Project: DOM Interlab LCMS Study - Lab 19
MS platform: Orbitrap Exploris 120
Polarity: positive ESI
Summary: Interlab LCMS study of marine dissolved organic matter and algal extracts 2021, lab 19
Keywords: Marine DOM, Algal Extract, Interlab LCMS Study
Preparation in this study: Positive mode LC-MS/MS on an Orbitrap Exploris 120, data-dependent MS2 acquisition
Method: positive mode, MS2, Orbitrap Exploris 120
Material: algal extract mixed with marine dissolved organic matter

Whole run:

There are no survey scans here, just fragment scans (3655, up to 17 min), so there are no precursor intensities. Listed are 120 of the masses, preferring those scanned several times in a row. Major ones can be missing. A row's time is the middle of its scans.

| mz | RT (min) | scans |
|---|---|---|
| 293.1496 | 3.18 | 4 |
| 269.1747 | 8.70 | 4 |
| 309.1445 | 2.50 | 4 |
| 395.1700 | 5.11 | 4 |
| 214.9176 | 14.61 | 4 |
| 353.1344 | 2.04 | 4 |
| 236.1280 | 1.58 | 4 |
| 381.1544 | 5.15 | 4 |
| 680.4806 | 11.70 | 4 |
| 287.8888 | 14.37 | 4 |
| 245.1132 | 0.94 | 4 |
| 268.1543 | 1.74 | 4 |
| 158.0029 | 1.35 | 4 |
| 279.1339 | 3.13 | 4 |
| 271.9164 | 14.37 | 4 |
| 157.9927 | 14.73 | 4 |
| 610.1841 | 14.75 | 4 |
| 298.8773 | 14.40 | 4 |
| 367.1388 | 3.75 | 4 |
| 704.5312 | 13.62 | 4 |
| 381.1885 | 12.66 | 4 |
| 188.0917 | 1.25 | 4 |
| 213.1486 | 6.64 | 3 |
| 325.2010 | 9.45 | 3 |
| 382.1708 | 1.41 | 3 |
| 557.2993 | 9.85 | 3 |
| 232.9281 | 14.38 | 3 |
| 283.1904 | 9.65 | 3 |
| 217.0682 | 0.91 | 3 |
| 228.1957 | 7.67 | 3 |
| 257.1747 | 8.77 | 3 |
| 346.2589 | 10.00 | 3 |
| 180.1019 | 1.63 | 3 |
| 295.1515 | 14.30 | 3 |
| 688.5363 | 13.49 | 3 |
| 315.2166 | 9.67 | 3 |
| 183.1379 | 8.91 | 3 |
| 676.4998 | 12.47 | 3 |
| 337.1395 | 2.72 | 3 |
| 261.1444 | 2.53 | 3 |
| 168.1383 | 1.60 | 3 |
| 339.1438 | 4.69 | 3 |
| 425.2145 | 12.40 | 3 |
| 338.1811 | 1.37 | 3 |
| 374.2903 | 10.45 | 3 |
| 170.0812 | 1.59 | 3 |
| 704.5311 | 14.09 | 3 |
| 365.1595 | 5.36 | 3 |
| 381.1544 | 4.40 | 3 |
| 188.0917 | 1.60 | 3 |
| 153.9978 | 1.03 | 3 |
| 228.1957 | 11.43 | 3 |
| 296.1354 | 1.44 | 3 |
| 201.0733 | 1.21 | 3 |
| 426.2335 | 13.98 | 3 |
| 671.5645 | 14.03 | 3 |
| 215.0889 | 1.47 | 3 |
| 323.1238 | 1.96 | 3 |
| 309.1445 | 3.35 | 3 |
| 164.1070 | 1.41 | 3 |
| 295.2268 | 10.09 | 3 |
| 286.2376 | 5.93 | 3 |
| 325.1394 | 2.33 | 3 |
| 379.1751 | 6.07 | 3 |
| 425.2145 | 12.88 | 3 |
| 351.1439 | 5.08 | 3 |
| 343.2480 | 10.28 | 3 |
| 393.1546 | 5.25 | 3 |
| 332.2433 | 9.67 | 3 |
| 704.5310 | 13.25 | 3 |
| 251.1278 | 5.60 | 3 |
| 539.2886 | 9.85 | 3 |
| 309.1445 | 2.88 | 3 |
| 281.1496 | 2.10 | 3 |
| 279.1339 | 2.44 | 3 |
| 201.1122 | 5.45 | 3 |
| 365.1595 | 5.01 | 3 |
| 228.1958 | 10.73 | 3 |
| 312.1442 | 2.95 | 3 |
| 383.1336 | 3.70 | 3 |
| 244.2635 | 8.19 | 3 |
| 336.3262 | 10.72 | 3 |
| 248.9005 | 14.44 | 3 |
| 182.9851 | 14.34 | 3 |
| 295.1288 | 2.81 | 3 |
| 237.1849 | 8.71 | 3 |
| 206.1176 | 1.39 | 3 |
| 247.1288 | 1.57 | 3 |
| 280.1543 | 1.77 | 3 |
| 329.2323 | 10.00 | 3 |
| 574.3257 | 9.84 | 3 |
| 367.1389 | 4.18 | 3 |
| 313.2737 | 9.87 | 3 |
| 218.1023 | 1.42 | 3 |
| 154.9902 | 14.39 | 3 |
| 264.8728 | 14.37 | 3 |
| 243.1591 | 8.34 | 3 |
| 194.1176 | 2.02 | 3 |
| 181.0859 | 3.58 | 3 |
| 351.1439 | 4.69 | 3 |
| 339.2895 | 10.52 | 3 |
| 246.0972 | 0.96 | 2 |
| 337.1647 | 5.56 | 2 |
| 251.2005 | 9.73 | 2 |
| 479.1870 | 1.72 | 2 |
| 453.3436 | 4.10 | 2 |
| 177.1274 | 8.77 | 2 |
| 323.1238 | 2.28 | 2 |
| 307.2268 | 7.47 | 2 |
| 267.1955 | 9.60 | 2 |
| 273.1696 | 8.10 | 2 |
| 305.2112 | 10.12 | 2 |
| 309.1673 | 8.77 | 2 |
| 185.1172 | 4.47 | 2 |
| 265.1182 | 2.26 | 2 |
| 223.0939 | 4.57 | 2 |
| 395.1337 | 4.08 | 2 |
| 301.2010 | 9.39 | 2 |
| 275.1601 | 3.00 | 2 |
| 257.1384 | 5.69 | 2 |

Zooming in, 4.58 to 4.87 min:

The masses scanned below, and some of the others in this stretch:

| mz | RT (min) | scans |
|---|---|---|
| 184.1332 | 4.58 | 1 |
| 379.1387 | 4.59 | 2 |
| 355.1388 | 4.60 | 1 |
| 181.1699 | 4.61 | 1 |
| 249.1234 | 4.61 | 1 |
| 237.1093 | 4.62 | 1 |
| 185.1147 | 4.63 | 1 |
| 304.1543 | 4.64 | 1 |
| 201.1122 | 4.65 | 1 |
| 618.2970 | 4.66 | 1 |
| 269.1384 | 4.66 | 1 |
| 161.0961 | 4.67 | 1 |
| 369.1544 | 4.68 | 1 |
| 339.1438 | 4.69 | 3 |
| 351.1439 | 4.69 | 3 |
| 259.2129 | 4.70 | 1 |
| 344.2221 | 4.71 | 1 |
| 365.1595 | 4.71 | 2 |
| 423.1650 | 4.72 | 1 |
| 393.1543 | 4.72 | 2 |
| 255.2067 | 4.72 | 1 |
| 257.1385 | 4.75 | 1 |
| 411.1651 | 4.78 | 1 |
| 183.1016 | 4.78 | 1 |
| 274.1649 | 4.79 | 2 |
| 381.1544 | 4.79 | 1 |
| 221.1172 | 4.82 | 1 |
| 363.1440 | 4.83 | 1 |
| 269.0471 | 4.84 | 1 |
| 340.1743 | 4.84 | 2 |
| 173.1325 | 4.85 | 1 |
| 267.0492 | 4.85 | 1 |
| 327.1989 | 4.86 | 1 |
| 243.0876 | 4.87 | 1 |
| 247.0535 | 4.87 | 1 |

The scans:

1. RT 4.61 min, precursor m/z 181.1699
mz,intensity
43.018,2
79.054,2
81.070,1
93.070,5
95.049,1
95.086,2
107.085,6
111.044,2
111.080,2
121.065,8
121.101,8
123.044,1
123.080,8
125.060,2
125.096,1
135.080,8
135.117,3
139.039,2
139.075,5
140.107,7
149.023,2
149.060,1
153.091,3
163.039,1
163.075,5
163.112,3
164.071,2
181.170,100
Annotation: Best ion formula, uncertain: C11H21N2+.

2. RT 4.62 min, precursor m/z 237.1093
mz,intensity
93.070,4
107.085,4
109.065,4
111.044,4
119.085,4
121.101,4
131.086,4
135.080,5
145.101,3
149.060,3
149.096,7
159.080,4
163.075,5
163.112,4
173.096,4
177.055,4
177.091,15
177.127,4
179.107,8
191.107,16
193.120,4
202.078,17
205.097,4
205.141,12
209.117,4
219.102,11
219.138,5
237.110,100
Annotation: Best ion formula, uncertain: C11H18NaO4+. The call may need more than this one scan. Estimated probability 0.51.
Peaks:
  93.070 C7H9+
  107.085 C8H11+
  109.065 C7H9O+
  111.044 C6H7O2+
  119.085 C9H11+
  131.086 C10H11+
  135.080 C9H11O+
  145.101 C11H13+
  149.060 C9H9O2+
  149.096 C10H13O+
  159.080 C11H11O+
  163.075 C10H11O2+
  163.112 C11H15O+
  177.091 C11H13O2+
  179.107 C11H15O2+
  193.120 C10H18NaO2+
  237.110 C11H18NaO4+ (precursor)

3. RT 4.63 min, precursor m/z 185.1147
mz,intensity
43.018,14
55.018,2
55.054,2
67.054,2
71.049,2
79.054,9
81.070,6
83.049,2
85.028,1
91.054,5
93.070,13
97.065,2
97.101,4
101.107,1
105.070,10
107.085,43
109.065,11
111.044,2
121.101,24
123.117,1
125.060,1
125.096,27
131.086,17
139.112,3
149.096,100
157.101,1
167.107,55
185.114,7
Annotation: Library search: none. Formula: undetermined. By mass alone: 109.065 C7H9O+.

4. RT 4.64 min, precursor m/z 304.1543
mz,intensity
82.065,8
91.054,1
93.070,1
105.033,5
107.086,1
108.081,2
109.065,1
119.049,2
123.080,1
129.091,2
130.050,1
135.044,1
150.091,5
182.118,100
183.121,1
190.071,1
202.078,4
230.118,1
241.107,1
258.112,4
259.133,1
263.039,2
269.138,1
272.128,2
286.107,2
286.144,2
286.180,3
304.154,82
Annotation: Cocaine, C17H21NO4, [M+H]+, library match (level 2). SMILES COC(=O)C1C(OC(=O)c2ccccc2)CC2CCC1N2C. (Benzene and substituted derivatives).
Peaks:
  82.065 C5H8N+
  91.054 C7H7+
  93.070 C7H9+
  105.033 C7H5O+ benzoyl
  108.081 C7H10N+
  119.049 C8H7O+
  150.091 C9H12NO+
  182.118 C10H16NO2+ (piece *C1CC2CCC(C1C(=O)OC)N2C)
  272.128 C16H18NO3+
  304.154 C17H22NO4+ (precursor)

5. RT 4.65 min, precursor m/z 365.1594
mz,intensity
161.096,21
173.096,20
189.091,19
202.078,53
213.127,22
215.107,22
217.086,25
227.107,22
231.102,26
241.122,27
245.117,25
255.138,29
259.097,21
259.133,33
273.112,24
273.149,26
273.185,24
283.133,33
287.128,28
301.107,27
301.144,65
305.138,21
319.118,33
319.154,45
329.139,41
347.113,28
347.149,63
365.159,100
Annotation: Ion C19H25O7+, likely [M+H]+ of C19H24O7; structure open. Estimated probability 0.91.
Peaks:
  161.096 C11H13O+
  173.096 C12H13O+
  189.091 C12H13O2+
  213.127 C15H17O+
  215.107 C14H15O2+
  217.086 C13H13O3+
  227.107 C15H15O2+
  231.102 C14H15O3+
  241.122 C16H17O2+
  245.117 C15H17O3+
  255.138 C17H19O2+
  259.097 C15H15O4+
  259.133 C16H19O3+
  273.112 C16H17O4+
  273.149 C17H21O3+
  283.133 C18H19O3+
  287.128 C17H19O4+
  301.107 C17H17O5+
  301.144 C18H21O4+
  305.138 C17H21O5+
  319.118 C17H19O6+
  319.154 C18H23O5+
  329.139 C19H21O5+
  347.149 C19H23O6+
  365.159 C19H25O7+ (precursor)

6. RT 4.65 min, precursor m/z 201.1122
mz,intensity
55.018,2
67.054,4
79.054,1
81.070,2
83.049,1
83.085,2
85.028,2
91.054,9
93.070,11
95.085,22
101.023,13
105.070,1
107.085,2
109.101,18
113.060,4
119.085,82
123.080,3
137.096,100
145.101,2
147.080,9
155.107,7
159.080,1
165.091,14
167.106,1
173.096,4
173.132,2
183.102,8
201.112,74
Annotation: Composition C10H17O4+; not identified further. Estimated probability 1.00.
Peaks:
  67.054 C5H7+
  91.054 C7H7+
  93.070 C7H9+
  95.085 C7H11+
  101.023 C4H5O3+
  109.101 C8H13+
  113.060 C6H9O2+
  119.085 C9H11+
  147.080 C10H11O+
  155.107 C9H15O2+
  165.091 C10H13O2+
  183.102 C10H15O3+
  201.112 C10H17O4+ (precursor)

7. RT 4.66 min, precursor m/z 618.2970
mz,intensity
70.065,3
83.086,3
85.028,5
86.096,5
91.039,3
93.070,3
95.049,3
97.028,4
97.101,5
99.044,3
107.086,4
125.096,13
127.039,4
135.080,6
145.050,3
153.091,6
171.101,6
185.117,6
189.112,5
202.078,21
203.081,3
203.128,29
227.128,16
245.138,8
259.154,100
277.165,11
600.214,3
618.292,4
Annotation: Ion C25H48NO16+, likely [M+NH4]+ of C25H44O16; structure open. Estimated probability 0.96.
Peaks:
  85.028 C4H5O2+
  97.101 C7H13+
  107.086 C8H11+
  125.096 C8H13O+
  135.080 C9H11O+
  153.091 C9H13O2+
  171.101 C9H15O3+
  185.117 C10H17O3+
  189.112 C9H17O4+
  203.128 C10H19O4+
  227.128 C12H19O4+
  245.138 C12H21O5+
  259.154 C13H23O5+
  277.165 C13H25O6+
  618.292 C25H48NO16+ (precursor)

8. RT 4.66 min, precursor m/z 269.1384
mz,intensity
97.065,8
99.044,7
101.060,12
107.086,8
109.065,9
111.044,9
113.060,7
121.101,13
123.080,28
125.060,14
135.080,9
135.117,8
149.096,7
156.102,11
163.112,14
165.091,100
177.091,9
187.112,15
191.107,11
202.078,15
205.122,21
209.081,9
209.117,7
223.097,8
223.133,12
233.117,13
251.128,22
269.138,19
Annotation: Composition C14H21O5+; not identified further. Estimated probability 1.00.
Peaks:
  97.065 C6H9O+
  99.044 C5H7O2+
  101.060 C5H9O2+
  107.086 C8H11+
  109.065 C7H9O+
  111.044 C6H7O2+
  113.060 C6H9O2+
  125.060 C7H9O2+
  135.080 C9H11O+
  135.117 C10H15+
  149.096 C10H13O+
  163.112 C11H15O+
  165.091 C10H13O2+
  177.091 C11H13O2+
  187.112 C13H15O+
  191.107 C12H15O2+
  205.122 C13H17O2+
  209.081 C11H13O4+
  209.117 C12H17O3+
  223.097 C12H15O4+
  223.133 C13H19O3+
  233.117 C14H17O3+
  251.128 C14H19O4+
  269.138 C14H21O5+ (precursor)

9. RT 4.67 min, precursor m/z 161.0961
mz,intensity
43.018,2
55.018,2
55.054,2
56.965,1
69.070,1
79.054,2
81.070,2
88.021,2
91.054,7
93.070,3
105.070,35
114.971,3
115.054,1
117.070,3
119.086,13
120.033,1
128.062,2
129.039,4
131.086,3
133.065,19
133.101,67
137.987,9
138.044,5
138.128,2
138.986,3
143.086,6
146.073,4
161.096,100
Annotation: Composition C11H13O+; not identified further. Possibly formed in the source. Estimated probability 1.00.
Peaks:
  91.054 C7H7+
  93.070 C7H9+
  105.070 C8H9+
  119.086 C9H11+
  131.086 C10H11+
  133.065 C9H9O+
  133.101 C10H13+
  143.086 C11H11+
  161.096 C11H13O+ (precursor)

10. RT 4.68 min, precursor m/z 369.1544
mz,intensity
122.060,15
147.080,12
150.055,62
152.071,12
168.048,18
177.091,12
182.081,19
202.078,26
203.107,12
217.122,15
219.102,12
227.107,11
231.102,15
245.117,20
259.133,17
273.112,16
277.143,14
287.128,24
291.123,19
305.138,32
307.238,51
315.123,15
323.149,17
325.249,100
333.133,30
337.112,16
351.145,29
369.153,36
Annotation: Best ion formula, uncertain: C18H25O8+. Estimated probability 0.61.
Peaks:
  147.080 C10H11O+
  177.091 C11H13O2+
  203.107 C13H15O2+
  217.122 C14H17O2+
  219.102 C13H15O3+
  227.107 C15H15O2+
  231.102 C14H15O3+
  245.117 C15H17O3+
  259.133 C16H19O3+
  273.112 C16H17O4+
  277.143 C16H21O4+
  287.128 C17H19O4+
  291.123 C16H19O5+
  305.138 C17H21O5+
  315.123 C18H19O5+
  323.149 C17H23O6+
  333.133 C18H21O6+
  351.145 C18H23O7+
  369.153 C18H25O8+ (precursor)
Candidates, with the chance of each:
  0.15 O=C(O)CCC1(CCC(=O)O)CCCC(CCC(=O)O)(CCC(=O)O)C1=O as [M+H-H2O]+
  0.03 CC1C(=O)OC2CC34C5OC(=O)C3(OC(O)C4C(C(C)(C)C)C5O)C21O as [M+H]+
  0.82 not listed

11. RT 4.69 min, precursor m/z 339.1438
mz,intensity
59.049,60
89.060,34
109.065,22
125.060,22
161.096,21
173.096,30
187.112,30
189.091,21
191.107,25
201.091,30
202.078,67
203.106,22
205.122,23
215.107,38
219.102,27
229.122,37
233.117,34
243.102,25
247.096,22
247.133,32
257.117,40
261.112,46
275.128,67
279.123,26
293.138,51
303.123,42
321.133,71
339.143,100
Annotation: Ion C17H23O7+, likely [M+H]+ of C17H22O7; structure open. Estimated probability 0.89.
Peaks:
  59.049 C3H7O+
  89.060 C4H9O2+
  109.065 C7H9O+
  125.060 C7H9O2+
  161.096 C11H13O+
  173.096 C12H13O+
  187.112 C13H15O+
  189.091 C12H13O2+
  191.107 C12H15O2+
  201.091 C13H13O2+
  203.106 C13H15O2+
  205.122 C13H17O2+
  215.107 C14H15O2+
  219.102 C13H15O3+
  229.122 C15H17O2+
  233.117 C14H17O3+
  243.102 C15H15O3+
  247.096 C14H15O4+
  247.133 C15H19O3+
  257.117 C16H17O3+
  261.112 C15H17O4+
  275.128 C16H19O4+
  279.123 C15H19O5+
  293.138 C16H21O5+
  303.123 C17H19O5+
  321.133 C17H21O6+
  339.143 C17H23O7+ (precursor)

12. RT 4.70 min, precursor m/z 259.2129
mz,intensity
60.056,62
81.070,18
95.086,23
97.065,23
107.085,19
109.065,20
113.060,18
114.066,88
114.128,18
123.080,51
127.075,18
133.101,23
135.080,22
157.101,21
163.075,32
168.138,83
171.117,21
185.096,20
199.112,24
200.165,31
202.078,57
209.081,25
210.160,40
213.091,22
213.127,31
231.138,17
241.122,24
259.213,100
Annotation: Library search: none. Formula: undetermined. By mass alone: 168.138 C10H18NO+, 114.128 C7H16N+, 114.066 C4H8N3O+, 107.085 C8H11+, 95.086 C7H11+, 81.070 C6H9+.

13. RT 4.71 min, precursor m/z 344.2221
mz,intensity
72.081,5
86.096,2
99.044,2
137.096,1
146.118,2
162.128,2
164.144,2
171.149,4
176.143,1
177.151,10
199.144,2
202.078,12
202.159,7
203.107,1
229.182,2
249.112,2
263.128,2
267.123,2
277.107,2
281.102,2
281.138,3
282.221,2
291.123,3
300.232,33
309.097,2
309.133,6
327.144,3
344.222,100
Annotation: Best ion formula, uncertain: C21H30NO3+. Estimated probability 0.64.
Peaks:
  72.081 C4H10N+
  86.096 C5H12N+
  99.044 C5H7O2+
  146.118 C7H16NO2+
  162.128 C11H16N+
  164.144 C11H18N+
  176.143 C12H18N+
  177.151 C12H19N+•
  202.159 C14H20N+
  203.107 C13H15O2+
  282.221 C20H28N+
  300.232 C20H30NO+
  344.222 C21H30NO3+ (precursor)

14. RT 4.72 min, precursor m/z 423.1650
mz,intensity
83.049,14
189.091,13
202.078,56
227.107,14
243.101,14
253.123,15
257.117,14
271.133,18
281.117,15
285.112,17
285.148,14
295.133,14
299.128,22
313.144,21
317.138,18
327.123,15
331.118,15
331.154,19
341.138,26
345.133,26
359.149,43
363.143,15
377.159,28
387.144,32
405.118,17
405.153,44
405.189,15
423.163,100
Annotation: Ion C21H27O9+, likely [M+H]+ of C21H26O9; structure open. Estimated probability 0.73.
Peaks:
  83.049 C5H7O+
  189.091 C12H13O2+
  227.107 C15H15O2+
  243.101 C15H15O3+
  253.123 C17H17O2+
  257.117 C16H17O3+
  271.133 C17H19O3+
  281.117 C18H17O3+
  285.112 C17H17O4+
  285.148 C18H21O3+
  295.133 C19H19O3+
  299.128 C18H19O4+
  313.144 C19H21O4+
  317.138 C18H21O5+
  327.123 C19H19O5+
  331.118 C18H19O6+
  331.154 C19H23O5+
  341.138 C20H21O5+
  345.133 C19H21O6+
  359.149 C20H23O6+
  363.143 C19H23O7+
  377.159 C20H25O7+
  387.144 C21H23O7+
  405.153 C21H25O8+
  423.163 C21H27O9+ (precursor)

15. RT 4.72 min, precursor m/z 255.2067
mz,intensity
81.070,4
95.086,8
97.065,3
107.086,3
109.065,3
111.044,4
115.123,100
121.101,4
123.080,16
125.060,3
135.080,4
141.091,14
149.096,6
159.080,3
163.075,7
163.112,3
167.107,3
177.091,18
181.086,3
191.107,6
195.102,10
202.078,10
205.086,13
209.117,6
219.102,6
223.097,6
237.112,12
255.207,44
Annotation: Best ion formula, uncertain: C14H27N2O2+. Estimated probability 0.79.
Peaks:
  95.086 C7H11+
  111.044 C6H7O2+
  115.123 C6H15N2+
  141.091 C8H13O2+
  255.207 C14H27N2O2+ (precursor)

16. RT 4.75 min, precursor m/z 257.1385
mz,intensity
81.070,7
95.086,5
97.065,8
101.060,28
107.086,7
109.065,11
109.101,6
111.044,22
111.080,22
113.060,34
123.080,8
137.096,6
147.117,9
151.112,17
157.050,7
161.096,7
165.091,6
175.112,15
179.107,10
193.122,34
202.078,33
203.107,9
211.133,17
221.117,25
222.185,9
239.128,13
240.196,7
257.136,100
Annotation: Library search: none. Formula: undetermined. Losses from the precursor: 2 H2O to 221.117, CH2O2 to 211.133, CH2O2 + H2O to 193.122, C6H10O4 to 111.080. By mass alone: 165.091 C10H13O2+, 157.050 C7H9O4+, 151.112 C10H15O+, 147.117 C11H15+, 113.060 C6H9O2+, 111.080 C7H11O+, 111.044 C6H7O2+, 109.101 C8H13+, 109.065 C7H9O+, 107.086 C8H11+, 101.060 C5H9O2+, 97.065 C6H9O+, 95.086 C7H11+, 81.070 C6H9+.

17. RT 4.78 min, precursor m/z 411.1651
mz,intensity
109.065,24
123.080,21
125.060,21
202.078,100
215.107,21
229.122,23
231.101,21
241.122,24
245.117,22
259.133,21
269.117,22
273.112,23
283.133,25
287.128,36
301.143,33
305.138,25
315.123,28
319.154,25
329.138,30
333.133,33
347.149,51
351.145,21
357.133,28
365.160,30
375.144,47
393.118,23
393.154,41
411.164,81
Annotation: [M+H]+ of C20H26O9; best candidate, uncertain: Bruceine D, CC1=CC(=O)C(O)C2(C)C1CC1OC(=O)C(O)C3(O)C4(C)OCC13C2C(O)C4O. Estimated probability 0.50.
Peaks:
  109.065 C7H9O+
  125.060 C7H9O2+
  215.107 C14H15O2+
  229.122 C15H17O2+
  231.101 C14H15O3+
  241.122 C16H17O2+
  245.117 C15H17O3+
  259.133 C16H19O3+
  269.117 C17H17O3+
  273.112 C16H17O4+
  283.133 C18H19O3+
  287.128 C17H19O4+
  301.143 C18H21O4+
  305.138 C17H21O5+
  315.123 C18H19O5+
  319.154 C18H23O5+
  329.138 C19H21O5+
  333.133 C18H21O6+
  347.149 C19H23O6+
  351.145 C18H23O7+
  357.133 C20H21O6+
  365.160 C19H25O7+
  375.144 C20H23O7+
  393.154 C20H25O8+
  411.164 C20H27O9+ (precursor)
Candidates for C20H26O9 [M+H]+, with the chance of each:
  0.50 Bruceine D, CC1=CC(=O)C(O)C2(C)C1CC1OC(=O)C(O)C3(O)C4(C)OCC13C2C(O)C4O
  0.03 CC1COC2C(O)C34C5OC(=O)C3(OC3OC(=O)CC34C(C(C)(C)C)C5O)C12O
  0.03 CC1C(O)OC2CC34C5CC(C(C)(C)C)C36C(OC(=O)C6O)OC4(C(=O)O5)C21O
  0.44 not listed

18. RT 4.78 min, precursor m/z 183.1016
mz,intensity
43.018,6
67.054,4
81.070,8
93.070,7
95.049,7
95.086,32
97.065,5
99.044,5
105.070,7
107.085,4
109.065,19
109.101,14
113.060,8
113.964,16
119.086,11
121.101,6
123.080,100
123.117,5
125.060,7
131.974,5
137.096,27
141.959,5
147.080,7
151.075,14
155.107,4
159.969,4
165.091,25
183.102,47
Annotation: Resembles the [M+H]+ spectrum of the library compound (COc1ccc(OC)c(CCN)c1, m/z 182.1176); the precursor differs by +O -HN. Likely C10H14O3, observed as [M+H]+. The scaffold is a hypothesis.
Peaks:
  67.054 C5H7+
  81.070 C6H9+
  93.070 C7H9+
  95.086 C7H11+
  97.065 C6H9O+
  105.070 C8H9+
  107.085 C8H11+
  109.065 C7H9O+
  109.101 C8H13+
  113.060 C6H9O2+
  119.086 C9H11+
  125.060 C7H9O2+
  147.080 C10H11O+
  151.075 C9H11O2+
  165.091 C10H13O2+
  183.102 C10H15O3+ (precursor)

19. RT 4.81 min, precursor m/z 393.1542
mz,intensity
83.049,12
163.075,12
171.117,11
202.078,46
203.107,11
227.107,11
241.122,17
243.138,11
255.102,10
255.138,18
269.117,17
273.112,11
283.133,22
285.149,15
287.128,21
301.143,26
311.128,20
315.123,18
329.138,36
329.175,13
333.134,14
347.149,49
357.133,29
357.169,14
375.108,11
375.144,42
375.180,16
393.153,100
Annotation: Comes out with scan 17, and together they fit one molecule, C20H26O9, as [M+H]+ there and [M+H-H2O]+ here. So this ion is probably C20H25O8+.
Peaks:
  83.049 C5H7O+
  163.075 C10H11O2+
  171.117 C13H15+
  203.107 C13H15O2+
  227.107 C15H15O2+
  241.122 C16H17O2+
  243.138 C16H19O2+
  255.102 C16H15O3+
  255.138 C17H19O2+
  269.117 C17H17O3+
  273.112 C16H17O4+
  283.133 C18H19O3+
  285.149 C18H21O3+
  287.128 C17H19O4+
  301.143 C18H21O4+
  311.128 C19H19O4+
  315.123 C18H19O5+
  329.138 C19H21O5+
  333.134 C18H21O6+
  347.149 C19H23O6+
  357.133 C20H21O6+
  375.144 C20H23O7+
  393.153 C20H25O8+ (precursor)

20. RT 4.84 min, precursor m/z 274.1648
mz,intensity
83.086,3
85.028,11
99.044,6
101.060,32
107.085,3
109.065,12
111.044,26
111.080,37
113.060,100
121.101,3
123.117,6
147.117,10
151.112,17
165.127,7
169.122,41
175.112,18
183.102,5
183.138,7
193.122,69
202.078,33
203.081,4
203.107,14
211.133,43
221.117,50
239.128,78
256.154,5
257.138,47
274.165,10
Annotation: Composition C13H24NO5+; not identified further. Estimated probability 1.00.
Peaks:
  85.028 C4H5O2+
  99.044 C5H7O2+
  101.060 C5H9O2+
  109.065 C7H9O+
  111.044 C6H7O2+
  111.080 C7H11O+
  113.060 C6H9O2+
  123.117 C9H15+
  147.117 C11H15+
  151.112 C10H15O+
  165.127 C11H17O+
  169.122 C10H17O2+
  175.112 C12H15O+
  183.102 C10H15O3+
  183.138 C11H19O2+
  193.122 C12H17O2+
  203.107 C13H15O2+
  211.133 C12H19O3+
  221.117 C13H17O3+
  239.128 C13H19O4+
  256.154 C13H22NO4+
  257.138 C13H21O5+
  274.165 C13H24NO5+ (precursor)

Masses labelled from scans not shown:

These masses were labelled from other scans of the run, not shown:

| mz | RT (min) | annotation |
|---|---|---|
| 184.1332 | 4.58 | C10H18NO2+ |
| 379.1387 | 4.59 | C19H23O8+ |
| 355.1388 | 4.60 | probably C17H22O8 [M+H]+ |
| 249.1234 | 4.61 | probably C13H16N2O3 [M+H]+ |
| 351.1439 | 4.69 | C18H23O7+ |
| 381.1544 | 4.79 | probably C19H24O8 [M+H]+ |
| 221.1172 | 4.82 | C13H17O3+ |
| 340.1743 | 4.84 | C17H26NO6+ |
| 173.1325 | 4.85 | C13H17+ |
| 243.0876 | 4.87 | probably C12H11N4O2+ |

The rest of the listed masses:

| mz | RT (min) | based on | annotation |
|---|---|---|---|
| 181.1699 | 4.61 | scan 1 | tentatively C11H21N2+ |
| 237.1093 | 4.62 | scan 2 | tentatively C11H18NaO4+ |
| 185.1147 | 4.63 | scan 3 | unlabelled |
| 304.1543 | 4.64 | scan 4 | putatively Cocaine, C17H21NO4 [M+H]+ |
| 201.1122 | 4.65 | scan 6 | C10H17O4+ |
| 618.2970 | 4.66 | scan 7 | probably C25H44O16 [M+NH4]+ |
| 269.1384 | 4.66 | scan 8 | C14H21O5+ |
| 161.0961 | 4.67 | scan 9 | C11H13O+ |
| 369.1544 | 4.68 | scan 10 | tentatively C18H25O8+ |
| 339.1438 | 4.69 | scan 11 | probably C17H22O7 [M+H]+ |
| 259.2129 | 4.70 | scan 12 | unlabelled |
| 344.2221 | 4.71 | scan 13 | tentatively C21H30NO3+ |
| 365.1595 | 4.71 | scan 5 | probably C19H24O7 [M+H]+ |
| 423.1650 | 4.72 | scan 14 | probably C21H26O9 [M+H]+ |
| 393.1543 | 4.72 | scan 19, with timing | probably [M+H-H2O]+ of the molecule that gives 411.1651 (tentatively Bruceine D) |
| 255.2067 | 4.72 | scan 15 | tentatively C14H27N2O2+ |
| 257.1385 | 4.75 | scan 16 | unlabelled |
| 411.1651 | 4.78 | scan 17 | tentatively Bruceine D, C20H26O9 [M+H]+ |
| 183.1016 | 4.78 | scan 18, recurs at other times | probably C10H14O3 [M+H]+ (perhaps background, or a peak's tail) |
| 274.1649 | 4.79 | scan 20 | C13H24NO5+ |
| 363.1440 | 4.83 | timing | probably [M+H-H2O]+ of the molecule that gives 381.1544 (C19H24O8) |
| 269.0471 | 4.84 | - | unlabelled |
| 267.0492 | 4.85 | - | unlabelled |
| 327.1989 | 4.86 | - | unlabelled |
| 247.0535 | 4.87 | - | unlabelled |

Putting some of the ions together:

- At 4.78 min, 2 masses probably come from one molecule, tentatively Bruceine D (C20H26O9): 411.1651 [M+H]+ and 393.1543 [M+H-H2O]+.
- At 4.79 min, 2 masses probably come from one molecule, C19H24O8: 381.1544 [M+H]+ and 363.1440 [M+H-H2O]+.